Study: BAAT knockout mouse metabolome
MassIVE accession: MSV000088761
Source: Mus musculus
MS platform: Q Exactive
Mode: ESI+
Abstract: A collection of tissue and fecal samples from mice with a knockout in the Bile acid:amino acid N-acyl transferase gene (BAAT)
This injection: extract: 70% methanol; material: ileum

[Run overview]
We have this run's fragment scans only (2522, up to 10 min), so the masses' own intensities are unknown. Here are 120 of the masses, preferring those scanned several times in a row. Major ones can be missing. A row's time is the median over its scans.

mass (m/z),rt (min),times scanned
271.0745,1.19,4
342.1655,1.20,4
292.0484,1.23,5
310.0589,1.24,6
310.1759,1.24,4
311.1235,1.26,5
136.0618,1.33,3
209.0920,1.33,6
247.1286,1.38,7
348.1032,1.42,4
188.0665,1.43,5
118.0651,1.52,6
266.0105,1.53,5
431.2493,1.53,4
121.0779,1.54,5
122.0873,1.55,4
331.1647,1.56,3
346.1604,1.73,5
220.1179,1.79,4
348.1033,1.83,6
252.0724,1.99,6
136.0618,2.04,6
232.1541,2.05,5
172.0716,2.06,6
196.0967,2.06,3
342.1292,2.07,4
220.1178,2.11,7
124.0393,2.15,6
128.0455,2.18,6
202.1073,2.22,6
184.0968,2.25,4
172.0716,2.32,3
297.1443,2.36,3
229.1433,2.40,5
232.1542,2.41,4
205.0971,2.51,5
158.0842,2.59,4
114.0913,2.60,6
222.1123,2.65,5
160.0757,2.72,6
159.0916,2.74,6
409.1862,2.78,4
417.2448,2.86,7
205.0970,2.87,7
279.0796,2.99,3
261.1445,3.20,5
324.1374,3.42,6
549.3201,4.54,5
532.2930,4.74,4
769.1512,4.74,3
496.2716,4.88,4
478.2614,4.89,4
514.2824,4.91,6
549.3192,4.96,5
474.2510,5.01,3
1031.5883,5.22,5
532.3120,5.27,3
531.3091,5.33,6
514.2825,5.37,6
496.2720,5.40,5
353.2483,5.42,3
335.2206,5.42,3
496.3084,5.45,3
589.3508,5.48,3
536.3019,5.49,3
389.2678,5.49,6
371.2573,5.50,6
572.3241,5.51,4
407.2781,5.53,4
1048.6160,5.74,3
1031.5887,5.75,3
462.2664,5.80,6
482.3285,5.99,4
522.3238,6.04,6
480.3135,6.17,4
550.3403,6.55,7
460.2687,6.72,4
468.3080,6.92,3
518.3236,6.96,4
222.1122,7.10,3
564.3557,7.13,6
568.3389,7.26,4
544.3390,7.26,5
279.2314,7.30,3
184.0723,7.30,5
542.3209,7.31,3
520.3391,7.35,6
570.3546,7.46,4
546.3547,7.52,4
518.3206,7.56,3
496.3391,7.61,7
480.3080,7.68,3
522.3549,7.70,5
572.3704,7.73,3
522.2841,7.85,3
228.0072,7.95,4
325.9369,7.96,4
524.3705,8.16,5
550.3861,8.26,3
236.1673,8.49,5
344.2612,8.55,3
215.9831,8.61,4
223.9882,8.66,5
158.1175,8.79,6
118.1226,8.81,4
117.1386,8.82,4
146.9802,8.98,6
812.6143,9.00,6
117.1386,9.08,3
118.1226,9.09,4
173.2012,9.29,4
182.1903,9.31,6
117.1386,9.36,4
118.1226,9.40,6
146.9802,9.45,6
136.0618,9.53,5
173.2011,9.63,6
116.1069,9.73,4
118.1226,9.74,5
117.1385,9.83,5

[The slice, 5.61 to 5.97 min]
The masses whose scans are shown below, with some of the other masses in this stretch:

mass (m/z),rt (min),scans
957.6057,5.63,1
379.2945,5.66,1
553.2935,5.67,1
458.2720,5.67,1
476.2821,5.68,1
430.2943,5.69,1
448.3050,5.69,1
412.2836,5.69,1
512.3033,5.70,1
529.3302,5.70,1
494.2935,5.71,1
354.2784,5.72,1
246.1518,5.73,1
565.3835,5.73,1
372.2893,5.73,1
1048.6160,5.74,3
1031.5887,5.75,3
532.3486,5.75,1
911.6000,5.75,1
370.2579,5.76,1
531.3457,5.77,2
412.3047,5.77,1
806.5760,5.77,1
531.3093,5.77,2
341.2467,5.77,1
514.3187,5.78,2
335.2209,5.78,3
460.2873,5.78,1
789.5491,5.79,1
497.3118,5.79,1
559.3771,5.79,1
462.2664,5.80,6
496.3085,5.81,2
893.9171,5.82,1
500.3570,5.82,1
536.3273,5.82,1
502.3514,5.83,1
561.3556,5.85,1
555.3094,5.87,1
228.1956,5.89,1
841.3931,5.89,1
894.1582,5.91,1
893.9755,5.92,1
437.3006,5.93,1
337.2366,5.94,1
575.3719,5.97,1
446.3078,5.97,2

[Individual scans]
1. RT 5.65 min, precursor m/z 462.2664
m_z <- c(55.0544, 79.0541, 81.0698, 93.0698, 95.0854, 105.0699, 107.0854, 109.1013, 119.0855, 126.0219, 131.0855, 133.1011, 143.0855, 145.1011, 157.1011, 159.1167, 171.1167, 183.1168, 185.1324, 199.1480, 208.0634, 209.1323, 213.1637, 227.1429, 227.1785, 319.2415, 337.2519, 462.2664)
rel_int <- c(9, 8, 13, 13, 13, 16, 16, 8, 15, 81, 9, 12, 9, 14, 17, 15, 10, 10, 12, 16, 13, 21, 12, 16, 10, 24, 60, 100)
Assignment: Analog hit: Taurocholic acid | CC(CCC(=O)NCCS(=O)(=O)O)C1CCC2C3C(O)CC4CC(O)CCC4(C)C3CC(O)C12C | [M+H-2H2O]+ | delta -18.0106 | -H2O. Ion formula C26H40NO4S+. The formula is firmer than the structure.
Fragment ions: 462.2664: C26H40NO4S+ (precursor); 337.2519: C24H33O+ loss of C2H7NO3S; 319.2415: C24H31+; 227.1785: C17H23+; 213.1637: C16H21+; 209.1323: C16H17+; 208.0634: C7H14NO4S+; 199.1480: C15H19+; 185.1324: C14H17+; 183.1168: C14H15+; 171.1167: C13H15+; 159.1167: C12H15+; 157.1011: C12H13+; 145.1011: C11H13+; 143.0855: C11H11+; 133.1011: C10H13+; 131.0855: C10H11+; 126.0219: C2H8NO3S+; 119.0855: C9H11+; 109.1013: C8H13+; 107.0854: C8H11+; 105.0699: C8H9+; 95.0854: C7H11+; 93.0698: C7H9+; 81.0698: C6H9+; 79.0541: C6H7+; 55.0544: C4H7+

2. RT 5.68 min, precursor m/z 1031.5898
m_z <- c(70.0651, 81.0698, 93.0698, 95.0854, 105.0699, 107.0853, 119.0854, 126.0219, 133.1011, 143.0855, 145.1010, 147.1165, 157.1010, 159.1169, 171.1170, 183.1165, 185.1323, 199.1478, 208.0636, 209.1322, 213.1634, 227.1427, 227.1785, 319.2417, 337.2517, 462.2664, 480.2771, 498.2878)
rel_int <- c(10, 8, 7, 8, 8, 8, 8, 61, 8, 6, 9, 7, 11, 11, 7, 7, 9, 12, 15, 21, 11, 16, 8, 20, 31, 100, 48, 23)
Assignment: Ion formula C52H91N2O14S2+; adduct and structure open. Class: Steroids and steroid derivatives.
Fragment ions: 498.2878: C26H44NO6S+; 480.2771: C26H42NO5S+; 462.2664: C26H40NO4S+; 227.1785: C17H23+; 227.1427: C16H19O+; 213.1634: C16H21+; 208.0636: C7H14NO4S+; 199.1478: C15H19+; 185.1323: C14H17+; 183.1165: C14H15+; 171.1170: C13H15+; 159.1169: C12H15+; 157.1010: C12H13+; 147.1165: C11H15+; 145.1010: C11H13+; 143.0855: C11H11+; 133.1011: C10H13+; 126.0219: C2H8NO3S+; 119.0854: C9H11+; 107.0853: C8H11+; 105.0699: C8H9+; 95.0854: C7H11+; 93.0698: C7H9+; 81.0698: C6H9+; 70.0651: C4H8N+

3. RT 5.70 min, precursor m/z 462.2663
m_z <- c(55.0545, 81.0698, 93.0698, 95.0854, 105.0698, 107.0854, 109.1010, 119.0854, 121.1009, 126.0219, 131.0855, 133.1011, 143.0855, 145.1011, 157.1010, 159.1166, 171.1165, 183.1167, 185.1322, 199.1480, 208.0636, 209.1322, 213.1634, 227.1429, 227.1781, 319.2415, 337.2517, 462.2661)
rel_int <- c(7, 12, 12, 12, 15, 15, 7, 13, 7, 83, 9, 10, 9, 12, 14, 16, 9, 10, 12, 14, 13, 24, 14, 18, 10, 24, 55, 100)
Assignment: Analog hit: Taurocholic acid | CC(CCC(=O)NCCS(=O)(=O)O)C1CCC2C3C(O)CC4CC(O)CCC4(C)C3CC(O)C12C | [M+H-2H2O]+ | delta -18.0106 | -H2O. Ion formula C26H40NO4S+. The formula is firmer than the structure.
Fragment ions: 462.2661: C26H40NO4S+ (precursor); 337.2517: C24H33O+ loss of C2H7NO3S; 319.2415: C24H31+; 213.1634: C16H21+; 209.1322: C16H17+; 208.0636: C7H14NO4S+; 199.1480: C15H19+; 185.1322: C14H17+; 183.1167: C14H15+; 171.1165: C13H15+; 159.1166: C12H15+; 157.1010: C12H13+; 145.1011: C11H13+; 143.0855: C11H11+; 133.1011: C10H13+; 131.0855: C10H11+; 126.0219: C2H8NO3S+; 121.1009: C9H13+; 119.0854: C9H11+; 109.1010: C8H13+; 107.0854: C8H11+; 105.0698: C8H9+; 95.0854: C7H11+; 93.0698: C7H9+; 81.0698: C6H9+; 55.0545: C4H7+

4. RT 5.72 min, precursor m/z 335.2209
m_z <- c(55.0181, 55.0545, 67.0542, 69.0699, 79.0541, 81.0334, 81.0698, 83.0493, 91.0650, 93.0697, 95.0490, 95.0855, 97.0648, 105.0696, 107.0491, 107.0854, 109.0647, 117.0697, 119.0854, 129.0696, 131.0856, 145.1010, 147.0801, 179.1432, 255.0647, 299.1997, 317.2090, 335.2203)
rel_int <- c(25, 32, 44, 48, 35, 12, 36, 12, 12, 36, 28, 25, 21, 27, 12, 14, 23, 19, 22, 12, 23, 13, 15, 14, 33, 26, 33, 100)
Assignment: Ion formula C20H31O4+; adduct and structure open.
Fragment ions: 335.2203: C20H31O4+ (precursor); 299.1997: C20H27O2+ loss of 2 H2O; 179.1432: C12H19O+ loss of C8H12O3; 147.0801: C10H11O+ loss of C10H20O3; 145.1010: C11H13+ loss of C9H18O4; 131.0856: C10H11+; 129.0696: C10H9+; 119.0854: C9H11+; 117.0697: C9H9+; 109.0647: C7H9O+; 107.0854: C8H11+; 107.0491: C7H7O+; 105.0696: C8H9+; 97.0648: C6H9O+; 95.0855: C7H11+; 95.0490: C6H7O+; 93.0697: C7H9+; 83.0493: C5H7O+; 81.0698: C6H9+; 81.0334: C5H5O+; 79.0541: C6H7+; 69.0699: C5H9+; 67.0542: C5H7+; 55.0545: C4H7+; 55.0181: C3H3O+

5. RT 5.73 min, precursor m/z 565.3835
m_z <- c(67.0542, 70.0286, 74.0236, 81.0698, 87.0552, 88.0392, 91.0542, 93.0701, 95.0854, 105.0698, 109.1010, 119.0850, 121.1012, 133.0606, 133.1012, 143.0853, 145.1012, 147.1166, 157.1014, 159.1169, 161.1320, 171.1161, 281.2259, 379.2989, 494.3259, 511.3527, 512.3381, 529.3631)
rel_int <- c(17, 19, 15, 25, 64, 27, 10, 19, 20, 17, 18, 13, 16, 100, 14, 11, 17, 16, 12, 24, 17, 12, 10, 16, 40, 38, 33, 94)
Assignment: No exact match. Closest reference: Asn-aMCA, CC(CCC(=O)NC(CC(N)=O)C(=O)O)C1CCC2C3C(O)C(O)C4CC(O)CCC4(C)C3CCC12C ([M+H]+ 523.3378), shifted by +42.0470 (+C3H6). Formula C31H52N2O7, [M+H]+. The scaffold is a hypothesis.
Fragment ions: 529.3631: C31H49N2O5+ loss of 2 H2O; 512.3381: C31H46NO5+ loss of 2 H2O + NH3; 511.3527: C31H47N2O4+ loss of 3 H2O; 494.3259: C31H44NO4+; 281.2259: C21H29+; 161.1320: C12H17+; 159.1169: C12H15+; 157.1014: C12H13+; 147.1166: C11H15+; 145.1012: C11H13+; 133.1012: C10H13+; 133.0606: C4H9N2O3+; 121.1012: C9H13+; 119.0850: C9H11+; 109.1010: C8H13+; 105.0698: C8H9+; 95.0854: C7H11+; 88.0392: C3H6NO2+; 87.0552: C3H7N2O+; 81.0698: C6H9+

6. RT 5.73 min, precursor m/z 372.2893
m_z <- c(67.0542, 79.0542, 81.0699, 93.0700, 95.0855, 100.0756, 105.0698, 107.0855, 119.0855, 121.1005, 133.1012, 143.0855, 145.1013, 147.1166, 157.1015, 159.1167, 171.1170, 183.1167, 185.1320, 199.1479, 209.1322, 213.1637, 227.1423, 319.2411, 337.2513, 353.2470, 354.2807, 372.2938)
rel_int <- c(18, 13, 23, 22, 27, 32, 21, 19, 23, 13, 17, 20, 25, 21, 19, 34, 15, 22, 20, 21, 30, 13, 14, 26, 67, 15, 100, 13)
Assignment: Ion formula C24H38NO2+; adduct and structure open. Class: Steroids and steroid derivatives.
Fragment ions: 372.2938: C24H38NO2+ (precursor); 337.2513: C24H33O+ loss of H2O + NH3; 319.2411: C24H31+ loss of 2 H2O + NH3; 227.1423: C16H19O+ loss of C8H19NO; 213.1637: C16H21+ loss of C8H17NO2; 199.1479: C15H19+ loss of C9H19NO2; 185.1320: C14H17+ loss of C10H21NO2; 183.1167: C14H15+ loss of C10H23NO2; 171.1170: C13H15+; 159.1167: C12H15+; 157.1015: C12H13+; 147.1166: C11H15+; 145.1013: C11H13+; 143.0855: C11H11+; 133.1012: C10H13+; 121.1005: C9H13+; 119.0855: C9H11+; 107.0855: C8H11+; 105.0698: C8H9+; 100.0756: C5H10NO+; 95.0855: C7H11+; 93.0700: C7H9+; 81.0699: C6H9+; 79.0542: C6H7+; 67.0542: C5H7+

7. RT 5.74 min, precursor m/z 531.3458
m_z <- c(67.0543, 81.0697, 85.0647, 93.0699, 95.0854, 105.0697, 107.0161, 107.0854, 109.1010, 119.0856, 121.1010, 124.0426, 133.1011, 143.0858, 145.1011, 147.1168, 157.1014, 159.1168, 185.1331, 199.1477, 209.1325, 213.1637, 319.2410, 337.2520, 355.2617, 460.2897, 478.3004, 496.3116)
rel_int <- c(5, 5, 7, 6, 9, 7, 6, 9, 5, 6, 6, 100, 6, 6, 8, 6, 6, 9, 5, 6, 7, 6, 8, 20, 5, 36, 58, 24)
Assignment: Likely formula C27H47NO6S ([M+NH4]+, ion C27H51N2O6S+).
Candidates for C27H47NO6S [M+NH4]+, with the chance of each: CC(CCC(=O)NCCS(C)(=O)=O)C1CCC2C3C(O)CC4CC(O)CCC4(C)C3CC(O)C12C: 0.45; not listed: 0.55
Fragment ions: 355.2617: C24H35O2+; 213.1637: C16H21+; 199.1477: C15H19+; 185.1331: C14H17+; 159.1168: C12H15+; 157.1014: C12H13+; 147.1168: C11H15+; 145.1011: C11H13+; 143.0858: C11H11+; 133.1011: C10H13+; 124.0426: C3H10NO2S+; 121.1010: C9H13+; 119.0856: C9H11+; 109.1010: C8H13+; 107.0854: C8H11+; 107.0161: C3H7O2S+; 105.0697: C8H9+; 95.0854: C7H11+; 93.0699: C7H9+; 85.0647: C5H9O+; 81.0697: C6H9+; 67.0543: C5H7+

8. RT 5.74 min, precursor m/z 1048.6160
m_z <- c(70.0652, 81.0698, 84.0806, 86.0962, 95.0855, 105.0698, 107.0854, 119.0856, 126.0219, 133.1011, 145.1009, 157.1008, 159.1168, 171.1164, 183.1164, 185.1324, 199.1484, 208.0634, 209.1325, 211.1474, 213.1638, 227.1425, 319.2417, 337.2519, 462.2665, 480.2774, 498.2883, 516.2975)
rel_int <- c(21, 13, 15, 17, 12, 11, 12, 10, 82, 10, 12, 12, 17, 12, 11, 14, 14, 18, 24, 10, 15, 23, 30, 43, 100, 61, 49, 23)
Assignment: Ion formula C52H94N3O14S2+; adduct and structure open. This ion alone may not settle the call.
Fragment ions: 480.2774: C26H42NO5S+; 227.1425: C16H19O+; 213.1638: C16H21+; 211.1474: C16H19+; 208.0634: C7H14NO4S+; 199.1484: C15H19+; 185.1324: C14H17+; 183.1164: C14H15+; 171.1164: C13H15+; 159.1168: C12H15+; 157.1008: C12H13+; 145.1009: C11H13+; 133.1011: C10H13+; 126.0219: C2H8NO3S+; 119.0856: C9H11+; 107.0854: C8H11+; 105.0698: C8H9+; 95.0855: C7H11+; 86.0962: C5H12N+; 84.0806: C5H10N+; 81.0698: C6H9+; 70.0652: C4H8N+

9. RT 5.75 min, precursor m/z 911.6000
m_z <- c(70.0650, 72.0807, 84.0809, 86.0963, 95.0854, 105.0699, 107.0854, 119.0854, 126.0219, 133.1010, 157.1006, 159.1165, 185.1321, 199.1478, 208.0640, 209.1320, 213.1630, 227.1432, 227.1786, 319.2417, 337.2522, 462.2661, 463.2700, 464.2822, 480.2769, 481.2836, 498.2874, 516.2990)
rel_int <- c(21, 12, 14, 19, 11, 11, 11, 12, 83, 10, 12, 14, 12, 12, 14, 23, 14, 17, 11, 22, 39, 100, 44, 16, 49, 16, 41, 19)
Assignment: Small ions: 159.1165 C12H15+, 157.1006 C12H13+, 133.1010 C10H13+, 119.0854 C9H11+, 107.0854 C8H11+, 105.0699 C8H9+, 95.0854 C7H11+, 86.0963 C5H12N+, 84.0809 C5H10N+, 72.0807 C4H10N+, 70.0650 C4H8N+. Possible markers: 86.0963 (leucine or isoleucine immonium), 70.0650 (proline immonium).

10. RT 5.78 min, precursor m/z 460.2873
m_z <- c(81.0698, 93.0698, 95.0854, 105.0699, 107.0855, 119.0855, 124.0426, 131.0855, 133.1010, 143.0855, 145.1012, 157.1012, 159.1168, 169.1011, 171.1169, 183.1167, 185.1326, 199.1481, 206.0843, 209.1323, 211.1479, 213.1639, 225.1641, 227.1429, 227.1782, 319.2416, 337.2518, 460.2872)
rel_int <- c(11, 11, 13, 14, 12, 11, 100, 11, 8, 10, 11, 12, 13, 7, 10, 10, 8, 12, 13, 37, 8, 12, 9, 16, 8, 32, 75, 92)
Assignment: Ion formula probably C27H42NO3S+.
Fragment ions: 460.2872: C27H42NO3S+ (precursor); 337.2518: C24H33O+ loss of C3H9NO2S; 319.2416: C24H31+; 227.1429: C16H19O+; 225.1641: C17H21+; 213.1639: C16H21+; 211.1479: C16H19+; 209.1323: C16H17+; 206.0843: C8H16NO3S+; 199.1481: C15H19+; 185.1326: C14H17+; 183.1167: C14H15+; 171.1169: C13H15+; 169.1011: C13H13+; 159.1168: C12H15+; 157.1012: C12H13+; 145.1012: C11H13+; 143.0855: C11H11+; 133.1010: C10H13+; 131.0855: C10H11+; 124.0426: C3H10NO2S+; 119.0855: C9H11+; 107.0855: C8H11+; 105.0699: C8H9+; 95.0854: C7H11+; 93.0698: C7H9+; 81.0698: C6H9+

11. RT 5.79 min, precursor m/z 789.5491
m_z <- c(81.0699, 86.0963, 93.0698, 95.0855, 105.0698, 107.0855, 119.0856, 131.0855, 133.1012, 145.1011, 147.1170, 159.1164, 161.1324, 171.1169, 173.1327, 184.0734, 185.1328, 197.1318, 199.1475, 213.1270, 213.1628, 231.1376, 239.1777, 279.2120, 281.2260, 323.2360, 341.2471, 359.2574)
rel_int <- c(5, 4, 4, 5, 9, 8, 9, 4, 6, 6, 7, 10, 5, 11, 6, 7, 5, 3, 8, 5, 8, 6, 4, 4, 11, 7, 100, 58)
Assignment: Ion formula C46H77O10+; adduct and structure open.
Fragment ions: 359.2574: C23H35O3+; 341.2471: C23H33O2+; 323.2360: C23H31O+; 281.2260: C21H29+; 231.1376: C15H19O2+; 213.1628: C16H21+; 213.1270: C15H17O+; 199.1475: C15H19+; 185.1328: C14H17+; 173.1327: C13H17+; 171.1169: C13H15+; 161.1324: C12H17+; 159.1164: C12H15+; 147.1170: C11H15+; 145.1011: C11H13+; 133.1012: C10H13+; 131.0855: C10H11+; 119.0856: C9H11+; 107.0855: C8H11+; 105.0698: C8H9+; 95.0855: C7H11+; 81.0699: C6H9+

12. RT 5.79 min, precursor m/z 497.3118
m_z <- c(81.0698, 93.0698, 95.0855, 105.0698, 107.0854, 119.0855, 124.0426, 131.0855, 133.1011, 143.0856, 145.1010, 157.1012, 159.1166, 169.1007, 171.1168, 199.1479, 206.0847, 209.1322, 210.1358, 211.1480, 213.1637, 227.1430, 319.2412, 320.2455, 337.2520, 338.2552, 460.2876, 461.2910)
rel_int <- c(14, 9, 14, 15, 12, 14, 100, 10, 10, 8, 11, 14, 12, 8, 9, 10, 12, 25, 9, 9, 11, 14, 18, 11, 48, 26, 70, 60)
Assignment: Likely formula C27H47NO6S ([M+H-H2O]+, ion C27H46NO5S+). The selected precursor is its M+1 isotope peak.

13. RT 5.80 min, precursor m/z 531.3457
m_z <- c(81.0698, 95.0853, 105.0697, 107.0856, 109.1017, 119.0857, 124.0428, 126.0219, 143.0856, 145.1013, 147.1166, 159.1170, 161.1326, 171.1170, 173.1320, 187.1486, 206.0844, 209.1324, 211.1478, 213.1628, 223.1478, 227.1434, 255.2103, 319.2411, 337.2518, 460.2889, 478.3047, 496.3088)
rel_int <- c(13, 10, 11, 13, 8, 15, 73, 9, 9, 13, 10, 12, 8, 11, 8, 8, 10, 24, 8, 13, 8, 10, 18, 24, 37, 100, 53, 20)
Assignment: Likely formula C27H47NO6S ([M+NH4]+, ion C27H51N2O6S+).
Candidates for C27H47NO6S [M+NH4]+, with the chance of each: CC(CCC(=O)NCCS(C)(=O)=O)C1CCC2C3C(O)CC4CC(O)CCC4(C)C3CC(O)C12C: 0.45; not listed: 0.55
Fragment ions: 496.3088: C27H46NO5S+ loss of H2O + NH3; 460.2889: C27H42NO3S+; 255.2103: C19H27+; 227.1434: C16H19O+; 213.1628: C16H21+; 211.1478: C16H19+; 206.0844: C8H16NO3S+; 187.1486: C14H19+; 173.1320: C13H17+; 171.1170: C13H15+; 161.1326: C12H17+; 159.1170: C12H15+; 147.1166: C11H15+; 145.1013: C11H13+; 143.0856: C11H11+; 126.0219: C2H8NO3S+; 124.0428: C3H10NO2S+; 119.0857: C9H11+; 109.1017: C8H13+; 107.0856: C8H11+; 105.0697: C8H9+; 95.0853: C7H11+; 81.0698: C6H9+

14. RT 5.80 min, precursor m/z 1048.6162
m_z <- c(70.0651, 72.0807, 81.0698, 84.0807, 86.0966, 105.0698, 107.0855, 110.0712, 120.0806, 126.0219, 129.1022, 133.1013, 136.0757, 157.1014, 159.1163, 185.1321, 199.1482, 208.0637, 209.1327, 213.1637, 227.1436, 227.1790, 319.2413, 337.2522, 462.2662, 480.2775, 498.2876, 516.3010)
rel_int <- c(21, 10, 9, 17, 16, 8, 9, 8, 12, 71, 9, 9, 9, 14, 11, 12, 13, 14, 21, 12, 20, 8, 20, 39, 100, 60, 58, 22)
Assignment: Ion formula C52H94N3O14S2+; adduct and structure open. This ion alone may not settle the call.
Fragment ions: 498.2876: C26H44NO6S+; 480.2775: C26H42NO5S+; 227.1790: C17H23+; 227.1436: C16H19O+; 213.1637: C16H21+; 209.1327: C16H17+; 208.0637: C7H14NO4S+; 199.1482: C15H19+; 185.1321: C14H17+; 159.1163: C12H15+; 157.1014: C12H13+; 136.0757: C8H10NO+; 133.1013: C10H13+; 129.1022: C6H13N2O+; 126.0219: C2H8NO3S+; 120.0806: C8H10N+; 110.0712: C5H8N3+; 107.0855: C8H11+; 105.0698: C8H9+; 86.0966: C5H12N+; 84.0807: C5H10N+; 81.0698: C6H9+; 72.0807: C4H10N+; 70.0651: C4H8N+

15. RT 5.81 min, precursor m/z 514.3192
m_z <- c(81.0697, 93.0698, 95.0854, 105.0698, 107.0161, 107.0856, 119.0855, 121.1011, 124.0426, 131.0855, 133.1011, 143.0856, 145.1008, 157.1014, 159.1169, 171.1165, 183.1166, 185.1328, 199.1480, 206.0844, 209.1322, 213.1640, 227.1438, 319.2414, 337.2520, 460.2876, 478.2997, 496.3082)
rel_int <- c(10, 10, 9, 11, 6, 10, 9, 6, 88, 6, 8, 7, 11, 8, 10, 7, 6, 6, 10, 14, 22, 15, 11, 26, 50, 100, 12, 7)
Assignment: Appears at about the same time as scan 7, and together they fit one molecule, C27H47NO6S, as [M+NH4]+ there and [M+H]+ here. The ion is then C27H48NO6S+.
Candidates for C27H47NO6S [M+H]+, with the chance of each: CC(CCC(=O)NCCS(C)(=O)=O)C1CCC2C3C(O)CC4CC(O)CCC4(C)C3CC(O)C12C: 0.45; CC(CCC(=O)NCCS(C)(=O)=O)C1CCC2C3C(O)C(O)C4CC(O)CCC4(C)C3CCC12C (in silico): 0.04; not listed: 0.51
Fragment ions: 496.3082: C27H46NO5S+ loss of H2O; 478.2997: C27H44NO4S+ loss of 2 H2O; 460.2876: C27H42NO3S+ loss of 3 H2O; 337.2520: C24H33O+; 319.2414: C24H31+; 227.1438: C16H19O+; 213.1640: C16H21+; 209.1322: C16H17+; 206.0844: C8H16NO3S+; 199.1480: C15H19+; 185.1328: C14H17+; 183.1166: C14H15+; 171.1165: C13H15+; 159.1169: C12H15+; 157.1014: C12H13+; 145.1008: C11H13+; 143.0856: C11H11+; 133.1011: C10H13+; 131.0855: C10H11+; 124.0426: C3H10NO2S+; 121.1011: C9H13+; 119.0855: C9H11+; 107.0856: C8H11+; 107.0161: C3H7O2S+; 105.0698: C8H9+; 95.0854: C7H11+; 93.0698: C7H9+; 81.0697: C6H9+

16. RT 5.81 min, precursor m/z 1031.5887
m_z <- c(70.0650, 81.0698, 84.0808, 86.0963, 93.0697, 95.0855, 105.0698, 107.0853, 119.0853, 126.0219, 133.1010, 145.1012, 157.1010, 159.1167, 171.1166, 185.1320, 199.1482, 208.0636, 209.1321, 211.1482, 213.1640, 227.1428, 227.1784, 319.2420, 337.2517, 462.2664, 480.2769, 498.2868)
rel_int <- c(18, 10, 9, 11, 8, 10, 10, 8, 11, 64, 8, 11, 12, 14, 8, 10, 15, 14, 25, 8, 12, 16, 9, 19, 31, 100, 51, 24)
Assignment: Ion formula C52H91N2O14S2+; adduct and structure open. Class: Steroids and steroid derivatives.
Fragment ions: 480.2769: C26H42NO5S+; 462.2664: C26H40NO4S+; 227.1784: C17H23+; 227.1428: C16H19O+; 213.1640: C16H21+; 211.1482: C16H19+; 208.0636: C7H14NO4S+; 199.1482: C15H19+; 185.1320: C14H17+; 171.1166: C13H15+; 159.1167: C12H15+; 157.1010: C12H13+; 145.1012: C11H13+; 133.1010: C10H13+; 126.0219: C2H8NO3S+; 119.0853: C9H11+; 107.0853: C8H11+; 105.0698: C8H9+; 95.0855: C7H11+; 93.0697: C7H9+; 86.0963: C5H12N+; 84.0808: C5H10N+; 81.0698: C6H9+; 70.0650: C4H8N+

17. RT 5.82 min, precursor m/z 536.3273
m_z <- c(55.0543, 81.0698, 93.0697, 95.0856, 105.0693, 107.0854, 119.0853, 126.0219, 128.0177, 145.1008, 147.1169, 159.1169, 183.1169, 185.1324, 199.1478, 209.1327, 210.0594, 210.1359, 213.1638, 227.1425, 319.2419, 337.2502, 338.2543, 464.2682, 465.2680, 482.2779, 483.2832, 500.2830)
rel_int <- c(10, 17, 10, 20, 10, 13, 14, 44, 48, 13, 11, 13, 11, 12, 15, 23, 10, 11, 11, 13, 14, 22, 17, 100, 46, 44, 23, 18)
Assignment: Small ions: 159.1169 C12H15+, 147.1169 C11H15+, 145.1008 C11H13+, 119.0853 C9H11+, 107.0854 C8H11+, 105.0693 C8H9+, 95.0856 C7H11+, 93.0697 C7H9+, 81.0698 C6H9+, 55.0543 C4H7+.

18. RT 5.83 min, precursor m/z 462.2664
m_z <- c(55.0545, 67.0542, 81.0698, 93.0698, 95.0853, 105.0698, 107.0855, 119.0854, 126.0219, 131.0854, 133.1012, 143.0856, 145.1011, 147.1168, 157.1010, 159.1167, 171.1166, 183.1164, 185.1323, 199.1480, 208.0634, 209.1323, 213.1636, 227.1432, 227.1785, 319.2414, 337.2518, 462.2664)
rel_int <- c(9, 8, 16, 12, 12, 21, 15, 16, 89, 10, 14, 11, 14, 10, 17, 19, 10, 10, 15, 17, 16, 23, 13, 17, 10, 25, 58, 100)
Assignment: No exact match. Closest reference: Taurocholic acid, CC(CCC(=O)NCCS(=O)(=O)O)C1CCC2C3C(O)CC4CC(O)CCC4(C)C3CC(O)C12C ([M+H-2H2O]+ 480.2778), shifted by -18.0106 (-H2O). Ion formula C26H40NO4S+. The formula is firmer than the structure.
Fragment ions: 462.2664: C26H40NO4S+ (precursor); 337.2518: C24H33O+ loss of C2H7NO3S; 319.2414: C24H31+; 227.1785: C17H23+; 213.1636: C16H21+; 209.1323: C16H17+; 208.0634: C7H14NO4S+; 199.1480: C15H19+; 185.1323: C14H17+; 183.1164: C14H15+; 171.1166: C13H15+; 159.1167: C12H15+; 157.1010: C12H13+; 147.1168: C11H15+; 145.1011: C11H13+; 143.0856: C11H11+; 133.1012: C10H13+; 131.0854: C10H11+; 126.0219: C2H8NO3S+; 119.0854: C9H11+; 107.0855: C8H11+; 105.0698: C8H9+; 95.0853: C7H11+; 93.0698: C7H9+; 81.0698: C6H9+; 67.0542: C5H7+; 55.0545: C4H7+

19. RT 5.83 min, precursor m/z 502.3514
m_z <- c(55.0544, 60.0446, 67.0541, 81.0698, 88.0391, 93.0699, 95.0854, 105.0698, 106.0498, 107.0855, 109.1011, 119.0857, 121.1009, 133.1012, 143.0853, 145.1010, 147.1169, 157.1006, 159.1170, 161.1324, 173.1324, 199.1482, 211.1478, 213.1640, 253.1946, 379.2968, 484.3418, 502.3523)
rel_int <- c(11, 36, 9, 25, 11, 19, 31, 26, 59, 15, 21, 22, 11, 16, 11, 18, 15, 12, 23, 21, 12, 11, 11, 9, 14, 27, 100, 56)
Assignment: Ion formula C30H48NO5+; adduct and structure open.
Fragment ions: 502.3523: C30H48NO5+ (precursor); 484.3418: C30H46NO4+ loss of H2O; 253.1946: C19H25+; 213.1640: C16H21+; 211.1478: C16H19+; 199.1482: C15H19+; 173.1324: C13H17+; 161.1324: C12H17+; 159.1170: C12H15+; 157.1006: C12H13+; 147.1169: C11H15+; 145.1010: C11H13+; 143.0853: C11H11+; 133.1012: C10H13+; 121.1009: C9H13+; 119.0857: C9H11+; 109.1011: C8H13+; 107.0855: C8H11+; 106.0498: C3H8NO3+; 105.0698: C8H9+; 95.0854: C7H11+; 93.0699: C7H9+; 88.0391: C3H6NO2+; 81.0698: C6H9+; 67.0541: C5H7+; 60.0446: C2H6NO+; 55.0544: C4H7+

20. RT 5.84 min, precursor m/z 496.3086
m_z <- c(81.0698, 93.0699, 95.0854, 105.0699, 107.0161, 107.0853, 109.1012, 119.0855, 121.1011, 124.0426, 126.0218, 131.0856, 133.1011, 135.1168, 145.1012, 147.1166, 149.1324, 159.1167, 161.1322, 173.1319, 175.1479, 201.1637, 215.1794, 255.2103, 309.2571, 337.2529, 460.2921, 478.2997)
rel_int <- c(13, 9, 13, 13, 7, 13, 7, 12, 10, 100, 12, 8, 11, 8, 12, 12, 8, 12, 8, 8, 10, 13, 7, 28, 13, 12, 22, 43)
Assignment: Comes out with scan 7, and together they fit one molecule, C27H47NO6S, as [M+NH4]+ there and [M+H-H2O]+ here. That would make the ion C27H46NO5S+.
Fragment ions: 309.2571: C23H33+; 255.2103: C19H27+; 215.1794: C16H23+; 201.1637: C15H21+; 175.1479: C13H19+; 173.1319: C13H17+; 161.1322: C12H17+; 159.1167: C12H15+; 149.1324: C11H17+; 147.1166: C11H15+; 145.1012: C11H13+; 135.1168: C10H15+; 133.1011: C10H13+; 131.0856: C10H11+; 126.0218: C2H8NO3S+; 124.0426: C3H10NO2S+; 121.1011: C9H13+; 119.0855: C9H11+; 109.1012: C8H13+; 107.0853: C8H11+; 105.0699: C8H9+; 95.0854: C7H11+; 93.0699: C7H9+; 81.0698: C6H9+

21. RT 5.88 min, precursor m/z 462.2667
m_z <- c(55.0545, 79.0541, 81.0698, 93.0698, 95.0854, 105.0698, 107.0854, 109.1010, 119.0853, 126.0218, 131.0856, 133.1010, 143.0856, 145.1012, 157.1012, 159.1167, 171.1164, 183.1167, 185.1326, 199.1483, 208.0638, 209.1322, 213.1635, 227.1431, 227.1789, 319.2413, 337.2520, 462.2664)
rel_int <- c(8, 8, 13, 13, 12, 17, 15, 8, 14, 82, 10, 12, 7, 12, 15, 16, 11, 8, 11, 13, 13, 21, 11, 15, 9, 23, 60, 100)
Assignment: Level 3: related to the [M+H-2H2O]+ ion of Taurocholic acid, CC(CCC(=O)NCCS(=O)(=O)O)C1CCC2C3C(O)CC4CC(O)CCC4(C)C3CC(O)C12C, with -H2O (-18.0106 Da). That gives C26H40NO4S+. The scaffold is a hypothesis.
Fragment ions: 462.2664: C26H40NO4S+ (precursor); 337.2520: C24H33O+ loss of C2H7NO3S; 319.2413: C24H31+; 227.1789: C17H23+; 213.1635: C16H21+; 209.1322: C16H17+; 208.0638: C7H14NO4S+; 199.1483: C15H19+; 185.1326: C14H17+; 183.1167: C14H15+; 171.1164: C13H15+; 159.1167: C12H15+; 157.1012: C12H13+; 145.1012: C11H13+; 143.0856: C11H11+; 133.1010: C10H13+; 131.0856: C10H11+; 126.0218: C2H8NO3S+; 119.0853: C9H11+; 109.1010: C8H13+; 107.0854: C8H11+; 105.0698: C8H9+; 95.0854: C7H11+; 93.0698: C7H9+; 81.0698: C6H9+; 79.0541: C6H7+; 55.0545: C4H7+

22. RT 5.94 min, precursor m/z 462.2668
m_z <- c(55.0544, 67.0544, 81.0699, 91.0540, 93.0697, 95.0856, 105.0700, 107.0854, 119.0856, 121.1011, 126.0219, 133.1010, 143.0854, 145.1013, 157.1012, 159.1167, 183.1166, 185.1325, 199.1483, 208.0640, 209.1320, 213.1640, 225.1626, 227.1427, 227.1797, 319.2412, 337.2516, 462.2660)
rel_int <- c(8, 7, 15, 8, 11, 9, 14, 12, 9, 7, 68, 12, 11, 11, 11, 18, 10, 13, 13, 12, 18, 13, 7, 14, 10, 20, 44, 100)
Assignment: Level 3: related to the [M+H-2H2O]+ ion of Taurocholic acid, CC(CCC(=O)NCCS(=O)(=O)O)C1CCC2C3C(O)CC4CC(O)CCC4(C)C3CC(O)C12C, with -H2O (-18.0106 Da). That gives C26H40NO4S+. The link is tentative.
Fragment ions: 462.2660: C26H40NO4S+ (precursor); 337.2516: C24H33O+ loss of C2H7NO3S; 319.2412: C24H31+; 227.1797: C17H23+; 225.1626: C17H21+; 213.1640: C16H21+; 209.1320: C16H17+; 208.0640: C7H14NO4S+; 199.1483: C15H19+; 185.1325: C14H17+; 183.1166: C14H15+; 159.1167: C12H15+; 157.1012: C12H13+; 145.1013: C11H13+; 143.0854: C11H11+; 133.1010: C10H13+; 126.0219: C2H8NO3S+; 121.1011: C9H13+; 119.0856: C9H11+; 107.0854: C8H11+; 105.0700: C8H9+; 95.0856: C7H11+; 93.0697: C7H9+; 91.0540: C7H7+; 81.0699: C6H9+; 67.0544: C5H7+; 55.0544: C4H7+

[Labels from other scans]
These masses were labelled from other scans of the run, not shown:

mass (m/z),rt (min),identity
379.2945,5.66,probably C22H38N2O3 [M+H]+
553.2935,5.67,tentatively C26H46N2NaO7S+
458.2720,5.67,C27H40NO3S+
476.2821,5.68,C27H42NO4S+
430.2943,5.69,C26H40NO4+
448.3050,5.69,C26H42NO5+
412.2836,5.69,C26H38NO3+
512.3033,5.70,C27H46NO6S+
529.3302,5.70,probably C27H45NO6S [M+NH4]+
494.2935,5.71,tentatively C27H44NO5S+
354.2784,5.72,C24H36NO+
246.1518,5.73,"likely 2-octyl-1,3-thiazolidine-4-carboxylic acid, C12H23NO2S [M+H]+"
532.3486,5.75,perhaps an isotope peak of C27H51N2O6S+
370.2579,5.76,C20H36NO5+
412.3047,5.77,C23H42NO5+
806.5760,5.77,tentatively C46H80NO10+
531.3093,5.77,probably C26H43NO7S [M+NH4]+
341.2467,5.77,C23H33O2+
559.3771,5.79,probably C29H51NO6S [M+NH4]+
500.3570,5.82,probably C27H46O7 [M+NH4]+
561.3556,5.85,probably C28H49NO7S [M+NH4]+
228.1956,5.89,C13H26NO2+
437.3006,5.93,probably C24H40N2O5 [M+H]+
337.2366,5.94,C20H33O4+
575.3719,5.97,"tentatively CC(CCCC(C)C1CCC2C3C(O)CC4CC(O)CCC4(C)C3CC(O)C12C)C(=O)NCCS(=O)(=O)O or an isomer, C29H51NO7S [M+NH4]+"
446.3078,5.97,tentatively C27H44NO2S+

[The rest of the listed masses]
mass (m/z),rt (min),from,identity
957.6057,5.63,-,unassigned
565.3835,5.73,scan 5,probably C31H52N2O7 [M+H]+
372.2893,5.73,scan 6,C24H38NO2+
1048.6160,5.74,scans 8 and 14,probably C52H94N3O14S2+
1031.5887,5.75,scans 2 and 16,C52H91N2O14S2+
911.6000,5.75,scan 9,unassigned
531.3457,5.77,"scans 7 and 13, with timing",probably [M+NH4]+ of the molecule that gives 514.3187 (C27H47NO6S)
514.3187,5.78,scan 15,probably C27H47NO6S [M+H]+
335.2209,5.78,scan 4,C20H31O4+
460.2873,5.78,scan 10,tentatively C27H42NO3S+
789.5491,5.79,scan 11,C46H77O10+
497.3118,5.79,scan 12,perhaps an isotope peak of C27H46NO5S+
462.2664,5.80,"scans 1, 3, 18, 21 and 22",C26H40NO4S+
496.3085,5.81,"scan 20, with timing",probably [M+H-H2O]+ of the molecule that gives 514.3187 (C27H47NO6S)
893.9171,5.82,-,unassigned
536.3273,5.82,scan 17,unassigned
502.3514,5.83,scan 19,C30H48NO5+
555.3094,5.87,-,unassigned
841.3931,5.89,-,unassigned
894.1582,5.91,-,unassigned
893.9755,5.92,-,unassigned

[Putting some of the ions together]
- At 5.78 min, 3 masses probably come from one molecule, C27H47NO6S: 514.3187 [M+H]+, 531.3457 [M+NH4]+ and 496.3085 [M+H-H2O]+.